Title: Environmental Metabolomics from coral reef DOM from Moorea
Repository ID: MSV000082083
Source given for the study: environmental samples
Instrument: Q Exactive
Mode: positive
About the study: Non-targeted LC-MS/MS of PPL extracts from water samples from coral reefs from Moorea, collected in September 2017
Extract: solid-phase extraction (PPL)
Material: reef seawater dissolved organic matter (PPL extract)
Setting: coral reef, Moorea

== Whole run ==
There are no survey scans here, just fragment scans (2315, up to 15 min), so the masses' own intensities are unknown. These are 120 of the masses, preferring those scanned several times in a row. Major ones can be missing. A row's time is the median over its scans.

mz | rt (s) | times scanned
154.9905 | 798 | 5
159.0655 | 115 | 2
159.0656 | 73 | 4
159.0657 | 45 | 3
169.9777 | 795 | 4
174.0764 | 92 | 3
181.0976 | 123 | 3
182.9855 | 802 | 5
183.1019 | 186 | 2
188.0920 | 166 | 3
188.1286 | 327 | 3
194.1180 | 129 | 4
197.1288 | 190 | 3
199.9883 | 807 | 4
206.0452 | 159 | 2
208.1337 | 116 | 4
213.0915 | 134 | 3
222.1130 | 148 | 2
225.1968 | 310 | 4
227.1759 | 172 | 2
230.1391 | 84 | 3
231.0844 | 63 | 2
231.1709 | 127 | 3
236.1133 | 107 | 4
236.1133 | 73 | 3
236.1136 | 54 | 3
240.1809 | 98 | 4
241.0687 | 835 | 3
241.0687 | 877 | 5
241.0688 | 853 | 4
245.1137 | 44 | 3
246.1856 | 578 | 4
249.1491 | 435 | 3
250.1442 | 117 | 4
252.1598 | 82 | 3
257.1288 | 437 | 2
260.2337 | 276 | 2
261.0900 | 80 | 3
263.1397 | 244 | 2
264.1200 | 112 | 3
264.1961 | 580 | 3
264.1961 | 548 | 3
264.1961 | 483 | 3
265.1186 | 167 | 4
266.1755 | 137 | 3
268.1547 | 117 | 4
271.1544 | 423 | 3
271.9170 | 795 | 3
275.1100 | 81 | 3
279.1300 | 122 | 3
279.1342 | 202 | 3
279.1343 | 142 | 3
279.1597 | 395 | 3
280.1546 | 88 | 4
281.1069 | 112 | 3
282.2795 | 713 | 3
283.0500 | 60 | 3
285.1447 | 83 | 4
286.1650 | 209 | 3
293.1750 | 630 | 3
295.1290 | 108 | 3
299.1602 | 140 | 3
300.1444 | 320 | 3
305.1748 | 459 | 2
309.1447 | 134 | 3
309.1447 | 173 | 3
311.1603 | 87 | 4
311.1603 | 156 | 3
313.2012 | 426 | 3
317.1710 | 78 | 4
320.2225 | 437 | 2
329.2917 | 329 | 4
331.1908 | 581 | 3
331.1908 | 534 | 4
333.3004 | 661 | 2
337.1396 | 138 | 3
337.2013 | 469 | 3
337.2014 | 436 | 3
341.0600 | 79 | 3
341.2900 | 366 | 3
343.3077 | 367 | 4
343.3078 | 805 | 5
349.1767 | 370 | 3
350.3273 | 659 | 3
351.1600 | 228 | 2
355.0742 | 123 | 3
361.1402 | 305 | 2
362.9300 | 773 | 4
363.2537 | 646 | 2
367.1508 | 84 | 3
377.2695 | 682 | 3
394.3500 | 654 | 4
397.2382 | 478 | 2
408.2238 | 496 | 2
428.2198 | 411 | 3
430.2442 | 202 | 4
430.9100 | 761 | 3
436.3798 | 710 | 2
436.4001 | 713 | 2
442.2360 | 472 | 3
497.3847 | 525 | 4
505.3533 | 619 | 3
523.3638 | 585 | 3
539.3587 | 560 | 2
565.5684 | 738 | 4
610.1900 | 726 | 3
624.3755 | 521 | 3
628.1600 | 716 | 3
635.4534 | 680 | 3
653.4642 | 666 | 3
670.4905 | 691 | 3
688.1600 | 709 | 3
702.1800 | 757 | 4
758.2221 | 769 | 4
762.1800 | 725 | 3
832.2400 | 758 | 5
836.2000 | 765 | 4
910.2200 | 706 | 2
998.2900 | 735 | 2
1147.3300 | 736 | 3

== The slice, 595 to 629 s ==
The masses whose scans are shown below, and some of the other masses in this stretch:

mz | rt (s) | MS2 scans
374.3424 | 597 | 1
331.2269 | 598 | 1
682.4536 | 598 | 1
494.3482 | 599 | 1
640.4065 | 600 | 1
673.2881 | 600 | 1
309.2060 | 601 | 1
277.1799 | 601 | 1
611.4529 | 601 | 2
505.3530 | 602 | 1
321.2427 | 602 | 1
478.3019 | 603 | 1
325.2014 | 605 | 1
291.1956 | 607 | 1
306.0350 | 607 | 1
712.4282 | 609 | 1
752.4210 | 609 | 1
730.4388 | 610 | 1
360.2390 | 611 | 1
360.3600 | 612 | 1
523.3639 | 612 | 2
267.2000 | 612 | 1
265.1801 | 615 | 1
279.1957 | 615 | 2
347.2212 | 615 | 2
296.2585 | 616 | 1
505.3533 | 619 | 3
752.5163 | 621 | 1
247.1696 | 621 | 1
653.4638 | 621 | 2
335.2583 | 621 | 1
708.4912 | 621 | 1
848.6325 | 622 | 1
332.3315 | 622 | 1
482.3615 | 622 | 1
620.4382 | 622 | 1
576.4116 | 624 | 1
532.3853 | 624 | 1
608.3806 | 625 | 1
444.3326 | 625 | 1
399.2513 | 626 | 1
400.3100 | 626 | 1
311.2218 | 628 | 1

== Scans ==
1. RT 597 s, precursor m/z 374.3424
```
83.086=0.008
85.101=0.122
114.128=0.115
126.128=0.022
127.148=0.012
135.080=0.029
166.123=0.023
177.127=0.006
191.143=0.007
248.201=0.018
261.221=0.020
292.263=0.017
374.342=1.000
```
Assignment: Ion C25H44NO+, likely [M+H]+ of C25H43NO; structure open. Likely class: Benzene and substituted derivatives.
Fragment ions:
m/z 83.086 C6H11+
m/z 85.101 C6H13+
m/z 114.128 C7H16N+
m/z 126.128 C8H16N+
m/z 127.148 C9H19+
m/z 135.080 C9H11O+
m/z 166.123 C10H16NO+
m/z 177.127 C12H17O+
m/z 191.143 C13H19O+
m/z 248.201 C16H26NO+
m/z 261.221 C18H29O+
m/z 292.263 C19H34NO+ (C6H10 lost)
m/z 374.342 C25H44NO+ (precursor)

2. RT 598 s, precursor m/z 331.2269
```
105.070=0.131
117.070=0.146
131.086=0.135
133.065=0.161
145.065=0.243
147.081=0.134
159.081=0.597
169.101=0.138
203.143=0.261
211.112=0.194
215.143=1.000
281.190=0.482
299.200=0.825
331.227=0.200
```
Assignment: [M+H]+ of C21H30O3; a weak lead is CCCCCC=CC=C1C=CC(=O)C1CC=CCCCC(=O)OC or something close to it.
Fragment ions:
m/z 105.070 C8H9+
m/z 117.070 C9H9+
m/z 131.086 C10H11+
m/z 133.065 C9H9O+
m/z 145.065 C10H9O+
m/z 147.081 C10H11O+
m/z 159.081 C11H11O+
m/z 169.101 C13H13+
m/z 203.143 C14H19O+
m/z 215.143 C15H19O+
m/z 281.190 C20H25O+
m/z 299.200 C20H27O2+ (CH4O lost)
m/z 331.227 C21H31O3+ (precursor)
Possible structures for C21H30O3 [M+H]+ (probability):
0.13 CCCCCC=CC=C1C=CC(=O)C1CC=CCCCC(=O)OC
0.87 not listed

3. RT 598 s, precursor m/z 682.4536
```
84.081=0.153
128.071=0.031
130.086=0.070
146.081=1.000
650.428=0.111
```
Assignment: Losses from the precursor: CH4O to 650.428. Small ions: 146.081 C6H12NO3+, 130.086 C6H12NO2+, 84.081 C5H10N+. Formula candidates: C37H64NO10+ 0.87.

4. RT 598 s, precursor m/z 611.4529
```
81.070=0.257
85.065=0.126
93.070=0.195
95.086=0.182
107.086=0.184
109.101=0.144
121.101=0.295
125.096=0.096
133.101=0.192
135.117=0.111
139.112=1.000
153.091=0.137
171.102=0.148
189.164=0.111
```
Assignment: Ion formula probably C35H63O8+.
Fragment ions:
m/z 81.070 C6H9+
m/z 85.065 C5H9O+
m/z 93.070 C7H9+
m/z 95.086 C7H11+
m/z 107.086 C8H11+
m/z 109.101 C8H13+
m/z 121.101 C9H13+
m/z 125.096 C8H13O+
m/z 133.101 C10H13+
m/z 135.117 C10H15+
m/z 139.112 C9H15O+
m/z 153.091 C9H13O2+
m/z 171.102 C9H15O3+
m/z 189.164 C14H21+

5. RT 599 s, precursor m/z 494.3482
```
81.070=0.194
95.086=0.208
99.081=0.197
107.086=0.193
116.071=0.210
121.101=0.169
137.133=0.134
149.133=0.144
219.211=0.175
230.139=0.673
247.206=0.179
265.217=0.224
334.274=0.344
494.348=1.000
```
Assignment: Ion formula probably C28H48NO6+.
Fragment ions:
m/z 81.070 C6H9+
m/z 95.086 C7H11+
m/z 99.081 C6H11O+
m/z 107.086 C8H11+
m/z 116.071 C5H10NO2+
m/z 121.101 C9H13+
m/z 137.133 C10H17+
m/z 149.133 C11H17+
m/z 219.211 C16H27+
m/z 230.139 C11H20NO4+
m/z 247.206 C17H27O+
m/z 265.217 C17H29O2+
m/z 334.274 C21H36NO2+
m/z 494.348 C28H48NO6+ (precursor)

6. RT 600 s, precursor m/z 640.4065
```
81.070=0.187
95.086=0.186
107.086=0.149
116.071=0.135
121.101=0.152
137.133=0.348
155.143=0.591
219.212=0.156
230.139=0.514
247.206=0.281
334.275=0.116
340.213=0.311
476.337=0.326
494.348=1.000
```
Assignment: Ion formula probably C34H58NO10+.
Fragment ions:
m/z 81.070 C6H9+
m/z 95.086 C7H11+
m/z 107.086 C8H11+
m/z 116.071 C5H10NO2+
m/z 121.101 C9H13+
m/z 137.133 C10H17+
m/z 155.143 C10H19O+
m/z 219.212 C16H27+
m/z 230.139 C11H20NO4+
m/z 247.206 C17H27O+
m/z 334.275 C21H36NO2+
m/z 340.213 C18H30NO5+
m/z 476.337 C28H46NO5+
m/z 494.348 C28H48NO6+

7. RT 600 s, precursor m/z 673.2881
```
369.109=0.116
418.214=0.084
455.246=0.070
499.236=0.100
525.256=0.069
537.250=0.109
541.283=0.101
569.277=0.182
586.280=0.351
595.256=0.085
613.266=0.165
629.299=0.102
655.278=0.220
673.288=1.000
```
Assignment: Losses from the precursor: H2O to 655.278, CO2 to 629.299, C2H4O2 to 613.266. Formula candidates: C36H41N4O9+ 0.34.

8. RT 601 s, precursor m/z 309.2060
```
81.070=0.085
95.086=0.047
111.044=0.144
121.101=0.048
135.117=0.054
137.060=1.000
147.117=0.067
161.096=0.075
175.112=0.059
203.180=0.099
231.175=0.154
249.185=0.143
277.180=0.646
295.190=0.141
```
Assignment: Ion C18H29O4+, likely [M+H]+ of C18H28O4; structure open.
Fragment ions:
m/z 81.070 C6H9+
m/z 95.086 C7H11+
m/z 111.044 C6H7O2+
m/z 121.101 C9H13+
m/z 135.117 C10H15+
m/z 137.060 C8H9O2+
m/z 147.117 C11H15+
m/z 161.096 C11H13O+
m/z 175.112 C12H15O+
m/z 203.180 C15H23+
m/z 231.175 C16H23O+ (C2H6O3 lost)
m/z 249.185 C16H25O2+ (C2H4O2 lost)
m/z 277.180 C17H25O3+ (CH4O lost)
m/z 295.190 C17H27O4+ (CH2 lost)

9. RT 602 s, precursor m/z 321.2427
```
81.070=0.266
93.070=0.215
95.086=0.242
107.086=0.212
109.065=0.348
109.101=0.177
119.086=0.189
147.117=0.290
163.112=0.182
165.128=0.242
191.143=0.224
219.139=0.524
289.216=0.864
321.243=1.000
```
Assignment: Ion C20H33O3+, likely [M+H]+ of C20H32O3; structure open.
Fragment ions:
m/z 81.070 C6H9+
m/z 93.070 C7H9+
m/z 95.086 C7H11+
m/z 107.086 C8H11+
m/z 109.065 C7H9O+
m/z 109.101 C8H13+
m/z 119.086 C9H11+
m/z 147.117 C11H15+
m/z 163.112 C11H15O+
m/z 165.128 C11H17O+
m/z 191.143 C13H19O+
m/z 219.139 C14H19O2+
m/z 321.243 C20H33O3+ (precursor)

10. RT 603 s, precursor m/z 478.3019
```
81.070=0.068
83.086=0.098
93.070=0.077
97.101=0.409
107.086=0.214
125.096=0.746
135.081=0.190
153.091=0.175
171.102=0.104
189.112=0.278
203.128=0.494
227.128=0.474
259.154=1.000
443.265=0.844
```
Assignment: Ion formula probably C23H44NO9+.
Fragment ions:
m/z 81.070 C6H9+
m/z 83.086 C6H11+
m/z 93.070 C7H9+
m/z 97.101 C7H13+
m/z 107.086 C8H11+
m/z 125.096 C8H13O+
m/z 135.081 C9H11O+
m/z 153.091 C9H13O2+
m/z 171.102 C9H15O3+
m/z 189.112 C9H17O4+
m/z 203.128 C10H19O4+
m/z 227.128 C12H19O4+
m/z 259.154 C13H23O5+
m/z 443.265 C23H39O8+ (H2O + NH3 lost)

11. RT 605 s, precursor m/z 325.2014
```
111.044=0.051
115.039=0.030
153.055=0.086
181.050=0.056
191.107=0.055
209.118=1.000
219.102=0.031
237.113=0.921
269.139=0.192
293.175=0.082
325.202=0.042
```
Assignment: Ion C18H29O5+, likely [M+H]+ of C18H28O5; structure open.
Fragment ions:
m/z 111.044 C6H7O2+
m/z 153.055 C8H9O3+
m/z 181.050 C9H9O4+
m/z 191.107 C12H15O2+
m/z 209.118 C12H17O3+
m/z 237.113 C13H17O4+ (C5H12O lost)
m/z 269.139 C14H21O5+ (C4H8 lost)
m/z 293.175 C17H25O4+ (CH4O lost)
m/z 325.202 C18H29O5+ (precursor)

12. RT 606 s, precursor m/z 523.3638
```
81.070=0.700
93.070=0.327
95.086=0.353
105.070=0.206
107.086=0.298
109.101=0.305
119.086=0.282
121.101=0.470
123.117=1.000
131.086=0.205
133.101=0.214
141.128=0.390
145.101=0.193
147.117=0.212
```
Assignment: Ion C30H51O7+, likely [M+H]+ of C30H50O7; structure open.
Fragment ions:
m/z 81.070 C6H9+
m/z 93.070 C7H9+
m/z 95.086 C7H11+
m/z 105.070 C8H9+
m/z 107.086 C8H11+
m/z 109.101 C8H13+
m/z 119.086 C9H11+
m/z 121.101 C9H13+
m/z 123.117 C9H15+
m/z 131.086 C10H11+
m/z 133.101 C10H13+
m/z 141.128 C9H17O+
m/z 145.101 C11H13+
m/z 147.117 C11H15+

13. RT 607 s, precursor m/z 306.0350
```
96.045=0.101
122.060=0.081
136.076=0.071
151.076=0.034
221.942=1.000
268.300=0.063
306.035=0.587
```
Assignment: Formula candidates: C15H13ClNO2S+ 0.64; C8H14NNaO8P+ 0.13. Top candidate: [M+H]+ of C15H12ClNO2S. If C15H13ClNO2S+: peaks explained: 136.076 C8H10NO+, 122.060 C7H8NO+, 96.045 C5H6NO+.

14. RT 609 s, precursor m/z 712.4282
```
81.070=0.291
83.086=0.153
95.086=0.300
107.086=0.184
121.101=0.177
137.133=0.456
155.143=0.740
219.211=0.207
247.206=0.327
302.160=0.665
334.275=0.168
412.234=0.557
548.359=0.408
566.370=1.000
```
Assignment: Ion formula probably C37H62NO12+.
Fragment ions:
m/z 81.070 C6H9+
m/z 83.086 C6H11+
m/z 95.086 C7H11+
m/z 107.086 C8H11+
m/z 121.101 C9H13+
m/z 137.133 C10H17+
m/z 155.143 C10H19O+
m/z 219.211 C16H27+
m/z 247.206 C17H27O+
m/z 302.160 C14H24NO6+
m/z 334.275 C21H36NO2+
m/z 412.234 C21H34NO7+
m/z 548.359 C31H50NO7+
m/z 566.370 C31H52NO8+

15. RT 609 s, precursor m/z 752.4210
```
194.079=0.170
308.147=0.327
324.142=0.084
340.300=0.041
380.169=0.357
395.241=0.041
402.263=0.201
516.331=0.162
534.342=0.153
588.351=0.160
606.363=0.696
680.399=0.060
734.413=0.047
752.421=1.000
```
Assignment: Ion formula probably C37H63NNaO13+. Another ion of the same compound would help confirm this.
Fragment ions:
m/z 194.079 C8H13NNaO3+
m/z 308.147 C14H23NNaO5+
m/z 324.142 C14H23NNaO6+
m/z 340.300 C24H38N+
m/z 380.169 C17H27NNaO7+
m/z 395.241 C20H36NaO6+
m/z 402.263 C22H37NNaO4+
m/z 516.331 C28H47NNaO6+
m/z 534.342 C28H49NNaO7+
m/z 588.351 C31H51NNaO8+
m/z 606.363 C31H53NNaO9+
m/z 680.399 C34H59NNaO11+ (C3H4O2 lost)
m/z 752.421 C37H63NNaO13+ (precursor)

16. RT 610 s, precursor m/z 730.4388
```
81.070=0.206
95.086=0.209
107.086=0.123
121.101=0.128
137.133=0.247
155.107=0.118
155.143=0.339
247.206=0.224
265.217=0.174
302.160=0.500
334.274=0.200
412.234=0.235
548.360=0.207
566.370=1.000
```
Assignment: Ion formula probably C37H64NO13+.
Fragment ions:
m/z 81.070 C6H9+
m/z 95.086 C7H11+
m/z 107.086 C8H11+
m/z 121.101 C9H13+
m/z 137.133 C10H17+
m/z 155.107 C9H15O2+
m/z 155.143 C10H19O+
m/z 247.206 C17H27O+
m/z 265.217 C17H29O2+
m/z 302.160 C14H24NO6+
m/z 334.274 C21H36NO2+
m/z 412.234 C21H34NO7+
m/z 548.360 C31H50NO7+
m/z 566.370 C31H52NO8+

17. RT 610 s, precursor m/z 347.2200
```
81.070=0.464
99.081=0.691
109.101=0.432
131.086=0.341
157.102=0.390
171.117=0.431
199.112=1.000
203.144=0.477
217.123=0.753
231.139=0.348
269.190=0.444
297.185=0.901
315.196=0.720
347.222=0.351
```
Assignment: Ion formula C19H32NaO4+; adduct and structure open. Another ion of the same compound would help confirm this.
Fragment ions:
m/z 81.070 C6H9+
m/z 99.081 C6H11O+
m/z 109.101 C8H13+
m/z 131.086 C10H11+
m/z 157.102 C12H13+
m/z 171.117 C13H15+
m/z 203.144 C14H19O+
m/z 269.190 C19H25O+
m/z 347.222 C19H32NaO4+ (precursor)

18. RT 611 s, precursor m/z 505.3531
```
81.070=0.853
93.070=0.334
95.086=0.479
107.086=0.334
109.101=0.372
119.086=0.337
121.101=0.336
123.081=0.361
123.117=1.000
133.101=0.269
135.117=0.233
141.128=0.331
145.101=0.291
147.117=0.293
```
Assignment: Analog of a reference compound (CC(C(O)C=CC(C)(C)O)C1CCC2(C)C3C(=O)C=C4C(CCC(O)C4(C)C)C3(C)CCC12C); mass difference +31.9898, +O2. (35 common, 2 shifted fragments) So [M+H]+ of C30H48O6. The link is tentative.
Fragment ions:
m/z 81.070 C6H9+
m/z 93.070 C7H9+
m/z 95.086 C7H11+
m/z 107.086 C8H11+
m/z 109.101 C8H13+
m/z 119.086 C9H11+
m/z 121.101 C9H13+
m/z 123.117 C9H15+
m/z 133.101 C10H13+
m/z 135.117 C10H15+
m/z 145.101 C11H13+
m/z 147.117 C11H15+

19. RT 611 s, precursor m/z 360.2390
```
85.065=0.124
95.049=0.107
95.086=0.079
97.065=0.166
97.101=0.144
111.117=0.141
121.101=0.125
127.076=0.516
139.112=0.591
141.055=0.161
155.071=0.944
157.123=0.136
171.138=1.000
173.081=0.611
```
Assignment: Ion formula probably C18H34NO6+.
Fragment ions:
m/z 85.065 C5H9O+
m/z 95.049 C6H7O+
m/z 95.086 C7H11+
m/z 97.065 C6H9O+
m/z 97.101 C7H13+
m/z 111.117 C8H15+
m/z 121.101 C9H13+
m/z 127.076 C7H11O2+
m/z 139.112 C9H15O+
m/z 141.055 C7H9O3+
m/z 155.071 C8H11O3+
m/z 157.123 C9H17O2+
m/z 171.138 C10H19O2+
m/z 173.081 C8H13O4+

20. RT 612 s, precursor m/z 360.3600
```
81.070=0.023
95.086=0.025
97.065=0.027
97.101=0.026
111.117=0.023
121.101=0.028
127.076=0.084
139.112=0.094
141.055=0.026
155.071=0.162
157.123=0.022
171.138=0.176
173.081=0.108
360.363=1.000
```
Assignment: Small ions: 157.123 C9H17O2+, 155.071 C8H11O3+, 141.055 C7H9O3+, 139.112 C9H15O+, 127.076 C7H11O2+, 121.101 C9H13+, 111.117 C8H15+, 97.101 C7H13+, 97.065 C6H9O+, 95.086 C7H11+, 81.070 C6H9+.

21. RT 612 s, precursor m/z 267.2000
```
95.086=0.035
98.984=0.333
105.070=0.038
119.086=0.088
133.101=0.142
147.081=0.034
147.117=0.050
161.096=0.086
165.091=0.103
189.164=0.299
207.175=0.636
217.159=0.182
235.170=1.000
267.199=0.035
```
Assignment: Unknown.

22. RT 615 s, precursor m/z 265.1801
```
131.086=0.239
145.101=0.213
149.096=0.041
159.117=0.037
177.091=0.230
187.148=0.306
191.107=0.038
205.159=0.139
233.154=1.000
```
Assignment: Ion C16H25O3+, likely [M+H]+ of C16H24O3; structure open.
Fragment ions:
m/z 131.086 C10H11+
m/z 145.101 C11H13+
m/z 149.096 C10H13O+
m/z 177.091 C11H13O2+ (C5H12O lost)
m/z 187.148 C14H19+ (C2H6O3 lost)
m/z 205.159 C14H21O+ (C2H4O2 lost)
m/z 233.154 C15H21O2+ (CH4O lost)

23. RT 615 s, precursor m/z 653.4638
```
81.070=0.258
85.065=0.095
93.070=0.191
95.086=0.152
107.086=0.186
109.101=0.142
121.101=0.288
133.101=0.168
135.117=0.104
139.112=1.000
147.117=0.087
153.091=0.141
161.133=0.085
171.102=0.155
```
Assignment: Ion formula probably C37H65O9+.
Fragment ions:
m/z 81.070 C6H9+
m/z 85.065 C5H9O+
m/z 93.070 C7H9+
m/z 95.086 C7H11+
m/z 107.086 C8H11+
m/z 109.101 C8H13+
m/z 121.101 C9H13+
m/z 133.101 C10H13+
m/z 135.117 C10H15+
m/z 139.112 C9H15O+
m/z 147.117 C11H15+
m/z 153.091 C9H13O2+
m/z 161.133 C12H17+
m/z 171.102 C9H15O3+

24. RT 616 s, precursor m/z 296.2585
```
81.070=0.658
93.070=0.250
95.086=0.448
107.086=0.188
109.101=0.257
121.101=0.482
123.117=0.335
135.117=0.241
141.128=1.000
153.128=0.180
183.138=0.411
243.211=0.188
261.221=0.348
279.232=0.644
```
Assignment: Ion formula C18H34NO2+; adduct and structure open.
Fragment ions:
m/z 81.070 C6H9+
m/z 93.070 C7H9+
m/z 95.086 C7H11+
m/z 107.086 C8H11+
m/z 109.101 C8H13+
m/z 121.101 C9H13+
m/z 123.117 C9H15+
m/z 135.117 C10H15+
m/z 141.128 C9H17O+
m/z 153.128 C10H17O+
m/z 183.138 C11H19O2+
m/z 243.211 C18H27+ (2 H2O + NH3 lost)
m/z 261.221 C18H29O+ (H2O + NH3 lost)
m/z 279.232 C18H31O2+ (NH3 lost)

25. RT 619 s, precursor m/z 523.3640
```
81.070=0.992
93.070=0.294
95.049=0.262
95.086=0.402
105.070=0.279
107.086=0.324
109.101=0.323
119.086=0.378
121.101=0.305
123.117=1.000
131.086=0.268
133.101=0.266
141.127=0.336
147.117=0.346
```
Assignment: Ion C30H51O7+, likely [M+H]+ of C30H50O7; structure open.
Fragment ions:
m/z 81.070 C6H9+
m/z 93.070 C7H9+
m/z 95.049 C6H7O+
m/z 95.086 C7H11+
m/z 105.070 C8H9+
m/z 107.086 C8H11+
m/z 109.101 C8H13+
m/z 119.086 C9H11+
m/z 121.101 C9H13+
m/z 123.117 C9H15+
m/z 131.086 C10H11+
m/z 133.101 C10H13+
m/z 141.127 C9H17O+
m/z 147.117 C11H15+

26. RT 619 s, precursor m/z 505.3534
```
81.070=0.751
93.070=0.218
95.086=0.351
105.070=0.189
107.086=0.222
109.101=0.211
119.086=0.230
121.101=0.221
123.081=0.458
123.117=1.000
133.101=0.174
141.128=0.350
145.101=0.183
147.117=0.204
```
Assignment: Ion formula C30H49O6+; adduct and structure open.
Fragment ions:
m/z 81.070 C6H9+
m/z 93.070 C7H9+
m/z 95.086 C7H11+
m/z 105.070 C8H9+
m/z 107.086 C8H11+
m/z 109.101 C8H13+
m/z 119.086 C9H11+
m/z 121.101 C9H13+
m/z 123.081 C8H11O+
m/z 123.117 C9H15+
m/z 133.101 C10H13+
m/z 141.128 C9H17O+
m/z 145.101 C11H13+
m/z 147.117 C11H15+

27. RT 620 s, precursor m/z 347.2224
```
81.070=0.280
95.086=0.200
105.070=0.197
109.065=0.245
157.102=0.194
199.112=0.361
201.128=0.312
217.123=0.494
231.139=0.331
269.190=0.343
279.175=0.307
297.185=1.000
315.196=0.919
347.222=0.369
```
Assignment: Ion C21H31O4+, likely [M+H]+ of C21H30O4; structure open.
Fragment ions:
m/z 81.070 C6H9+
m/z 95.086 C7H11+
m/z 105.070 C8H9+
m/z 109.065 C7H9O+
m/z 157.102 C12H13+
m/z 199.112 C14H15O+
m/z 201.128 C14H17O+
m/z 217.123 C14H17O2+
m/z 231.139 C15H19O2+
m/z 269.190 C19H25O+ (C2H6O3 lost)
m/z 279.175 C20H23O+
m/z 297.185 C20H25O2+
m/z 315.196 C20H27O3+ (CH4O lost)
m/z 347.222 C21H31O4+ (precursor)

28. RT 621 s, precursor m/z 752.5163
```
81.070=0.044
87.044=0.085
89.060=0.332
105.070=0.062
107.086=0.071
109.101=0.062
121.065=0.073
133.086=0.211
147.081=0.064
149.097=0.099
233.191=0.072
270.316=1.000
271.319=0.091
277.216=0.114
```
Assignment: Ion formula C38H74NO13+; adduct and structure open. This scan alone may not settle the call.
Fragment ions:
m/z 81.070 C6H9+
m/z 87.044 C4H7O2+
m/z 89.060 C4H9O2+
m/z 105.070 C8H9+
m/z 107.086 C8H11+
m/z 109.101 C8H13+
m/z 121.065 C8H9O+
m/z 133.086 C6H13O3+
m/z 147.081 C10H11O+
m/z 149.097 C10H13O+
m/z 233.191 C16H25O+
m/z 270.316 C18H40N+
m/z 277.216 C18H29O2+

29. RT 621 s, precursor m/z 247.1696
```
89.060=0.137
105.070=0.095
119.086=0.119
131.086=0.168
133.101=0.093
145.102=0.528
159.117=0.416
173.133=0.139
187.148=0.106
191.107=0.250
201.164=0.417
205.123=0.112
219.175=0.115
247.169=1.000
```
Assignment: Ion formula C16H23O2+; adduct and structure open.
Fragment ions:
m/z 105.070 C8H9+
m/z 119.086 C9H11+
m/z 131.086 C10H11+
m/z 133.101 C10H13+
m/z 145.102 C11H13+
m/z 159.117 C12H15+ (C4H8O2 lost)
m/z 173.133 C13H17+ (C3H6O2 lost)
m/z 187.148 C14H19+ (C2H4O2 lost)
m/z 191.107 C12H15O2+ (C4H8 lost)
m/z 201.164 C15H21+ (CH2O2 lost)
m/z 205.123 C13H17O2+ (C3H6 lost)
m/z 219.175 C15H23O+ (CO lost)
m/z 247.169 C16H23O2+ (precursor)

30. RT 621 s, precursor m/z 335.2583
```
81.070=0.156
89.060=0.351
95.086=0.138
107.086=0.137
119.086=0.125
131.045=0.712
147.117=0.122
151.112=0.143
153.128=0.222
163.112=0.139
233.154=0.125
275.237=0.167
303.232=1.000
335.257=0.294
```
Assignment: Ion formula C21H35O3+; adduct and structure open.
Fragment ions:
m/z 81.070 C6H9+
m/z 95.086 C7H11+
m/z 107.086 C8H11+
m/z 119.086 C9H11+
m/z 147.117 C11H15+
m/z 151.112 C10H15O+
m/z 153.128 C10H17O+
m/z 163.112 C11H15O+
m/z 233.154 C15H21O2+
m/z 275.237 C19H31O+ (C2H4O2 lost)
m/z 303.232 C20H31O2+ (CH4O lost)
m/z 335.257 C21H35O3+ (precursor)

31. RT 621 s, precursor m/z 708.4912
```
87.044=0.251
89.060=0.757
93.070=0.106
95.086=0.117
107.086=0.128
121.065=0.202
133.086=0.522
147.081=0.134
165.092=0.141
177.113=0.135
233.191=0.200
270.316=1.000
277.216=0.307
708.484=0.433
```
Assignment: Ion formula C36H70NO12+; adduct and structure open.
Fragment ions:
m/z 87.044 C4H7O2+
m/z 89.060 C4H9O2+
m/z 93.070 C7H9+
m/z 95.086 C7H11+
m/z 107.086 C8H11+
m/z 121.065 C8H9O+
m/z 133.086 C6H13O3+
m/z 147.081 C10H11O+
m/z 165.092 C10H13O2+
m/z 177.113 C8H17O4+
m/z 233.191 C16H25O+
m/z 270.316 C18H40N+
m/z 277.216 C18H29O2+
m/z 708.484 C36H70NO12+ (precursor)

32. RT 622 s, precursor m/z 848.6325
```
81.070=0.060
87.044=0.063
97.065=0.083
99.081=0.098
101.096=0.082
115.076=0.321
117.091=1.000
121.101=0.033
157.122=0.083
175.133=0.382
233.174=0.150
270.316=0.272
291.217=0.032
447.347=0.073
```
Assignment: Ion formula C42H90NO15+; adduct and structure open. Likely class: Organooxygen compounds.
Fragment ions:
m/z 81.070 C6H9+
m/z 87.044 C4H7O2+
m/z 97.065 C6H9O+
m/z 99.081 C6H11O+
m/z 101.096 C6H13O+
m/z 115.076 C6H11O2+
m/z 117.091 C6H13O2+
m/z 157.122 C9H17O2+
m/z 175.133 C9H19O3+
m/z 233.174 C12H25O4+
m/z 270.316 C18H40N+
m/z 447.347 C28H47O4+

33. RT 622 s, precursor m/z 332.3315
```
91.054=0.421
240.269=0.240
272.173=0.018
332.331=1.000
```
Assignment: [M]+ of C23H42N; a weak lead is Benzyl-dimethyl-tetradecylammonium, CCCCCCCCCCCCCC[N+](C)(C)Cc1ccccc1 or something close to it.
Fragment ions:
m/z 91.054 C7H7+
m/z 240.269 C16H34N+ (C7H8 lost)
m/z 332.331 C23H42N+ (precursor)
Possible structures for C23H42N [M]+ (probability):
0.32 Benzyl-dimethyl-tetradecylammonium, CCCCCCCCCCCCCC[N+](C)(C)Cc1ccccc1
0.68 not listed

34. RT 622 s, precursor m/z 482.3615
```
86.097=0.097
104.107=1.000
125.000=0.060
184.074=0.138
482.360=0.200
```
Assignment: Likely the lipid LPC O-16:0 (C24H52NO6P, [M+H]+).
Fragment ions:
m/z 86.097 C5H12N+
m/z 104.107 C5H14NO+
m/z 125.000 C2H6O4P+
m/z 184.074 C5H15NO4P+
m/z 482.360 C24H53NO6P+ (precursor)

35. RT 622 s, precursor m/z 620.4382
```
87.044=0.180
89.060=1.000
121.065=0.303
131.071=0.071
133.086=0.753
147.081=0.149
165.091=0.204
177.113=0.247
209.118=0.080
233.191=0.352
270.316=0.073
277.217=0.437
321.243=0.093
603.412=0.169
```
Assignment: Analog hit: Nonoxynol-9 | CCCCCCCCCc1ccc(OCCOCCOCCOCCOCCOCCOCCOCCOCCO)cc1 | [M+NH4]+ | delta -14.0157 | -CH2. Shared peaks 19, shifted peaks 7. So [M+NH4]+ of C32H58O10. Most simply one CH2 fewer (demethylated form or lower homolog), position undetermined. The scaffold is a hypothesis.
Fragment ions:
m/z 87.044 C4H7O2+
m/z 89.060 C4H9O2+
m/z 121.065 C8H9O+
m/z 131.071 C6H11O3+
m/z 133.086 C6H13O3+
m/z 147.081 C10H11O+
m/z 165.091 C10H13O2+
m/z 177.113 C8H17O4+
m/z 209.118 C12H17O3+
m/z 233.191 C16H25O+
m/z 277.217 C18H29O2+
m/z 321.243 C20H33O3+
m/z 603.412 C32H59O10+ (NH3 lost)

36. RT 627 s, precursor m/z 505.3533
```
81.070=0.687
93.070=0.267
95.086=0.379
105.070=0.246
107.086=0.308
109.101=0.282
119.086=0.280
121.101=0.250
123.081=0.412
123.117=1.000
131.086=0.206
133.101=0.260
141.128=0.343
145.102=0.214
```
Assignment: Ion formula C30H49O6+; adduct and structure open.
Fragment ions:
m/z 81.070 C6H9+
m/z 93.070 C7H9+
m/z 95.086 C7H11+
m/z 105.070 C8H9+
m/z 107.086 C8H11+
m/z 109.101 C8H13+
m/z 119.086 C9H11+
m/z 121.101 C9H13+
m/z 123.081 C8H11O+
m/z 123.117 C9H15+
m/z 131.086 C10H11+
m/z 133.101 C10H13+
m/z 141.128 C9H17O+
m/z 145.102 C11H13+

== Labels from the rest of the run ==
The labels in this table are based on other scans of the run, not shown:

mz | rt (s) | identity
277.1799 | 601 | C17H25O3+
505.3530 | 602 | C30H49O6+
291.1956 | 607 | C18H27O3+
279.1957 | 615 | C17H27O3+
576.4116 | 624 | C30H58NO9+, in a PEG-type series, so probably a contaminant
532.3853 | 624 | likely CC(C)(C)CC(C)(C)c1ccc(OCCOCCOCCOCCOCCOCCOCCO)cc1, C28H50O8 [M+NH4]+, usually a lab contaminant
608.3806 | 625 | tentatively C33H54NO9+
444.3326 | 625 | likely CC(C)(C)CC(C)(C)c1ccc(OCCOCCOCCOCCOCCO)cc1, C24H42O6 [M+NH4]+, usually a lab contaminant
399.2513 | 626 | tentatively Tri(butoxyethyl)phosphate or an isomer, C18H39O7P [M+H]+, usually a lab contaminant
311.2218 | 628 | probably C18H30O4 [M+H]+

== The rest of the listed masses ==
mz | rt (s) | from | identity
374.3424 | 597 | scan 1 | probably C25H43NO [M+H]+
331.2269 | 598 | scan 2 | tentatively CCCCCC=CC=C1C=CC(=O)C1CC=CCCCC(=O)OC or an isomer, C21H30O3 [M+H]+
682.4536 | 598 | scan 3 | not assigned
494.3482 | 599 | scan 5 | tentatively C28H48NO6+
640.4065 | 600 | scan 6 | tentatively C34H58NO10+
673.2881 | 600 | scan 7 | not assigned
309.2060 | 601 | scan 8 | probably C18H28O4 [M+H]+
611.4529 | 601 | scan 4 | tentatively C35H63O8+
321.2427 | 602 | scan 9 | probably C20H32O3 [M+H]+
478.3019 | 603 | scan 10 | tentatively C23H44NO9+
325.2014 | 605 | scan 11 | probably C18H28O5 [M+H]+
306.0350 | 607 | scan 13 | not assigned
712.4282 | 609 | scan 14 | tentatively C37H62NO12+
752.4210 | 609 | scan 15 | tentatively C37H63NNaO13+
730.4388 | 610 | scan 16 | tentatively C37H64NO13+
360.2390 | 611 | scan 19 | tentatively C18H34NO6+
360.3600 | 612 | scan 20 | not assigned
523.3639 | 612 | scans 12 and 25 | probably C30H50O7 [M+H]+
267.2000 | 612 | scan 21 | not assigned
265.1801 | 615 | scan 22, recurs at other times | probably C16H24O3 [M+H]+ (perhaps background, or a peak's tail)
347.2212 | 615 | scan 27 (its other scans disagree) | probably C21H30O4 [M+H]+
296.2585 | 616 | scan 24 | C18H34NO2+
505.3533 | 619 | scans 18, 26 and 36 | probably C30H48O6 [M+H]+
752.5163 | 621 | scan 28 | probably C38H74NO13+
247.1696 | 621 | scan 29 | C16H23O2+
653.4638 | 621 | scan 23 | tentatively C37H65O9+
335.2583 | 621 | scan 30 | C21H35O3+
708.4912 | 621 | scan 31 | C36H70NO12+
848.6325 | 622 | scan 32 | C42H90NO15+
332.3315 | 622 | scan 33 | tentatively Benzyl-dimethyl-tetradecylammonium or an isomer, C23H42N [M]+, usually a lab contaminant
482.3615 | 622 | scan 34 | likely LPC O-16:0, C24H52NO6P [M+H]+
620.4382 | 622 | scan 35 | probably C32H58O10 [M+NH4]+, in a PEG-type series, so probably a contaminant
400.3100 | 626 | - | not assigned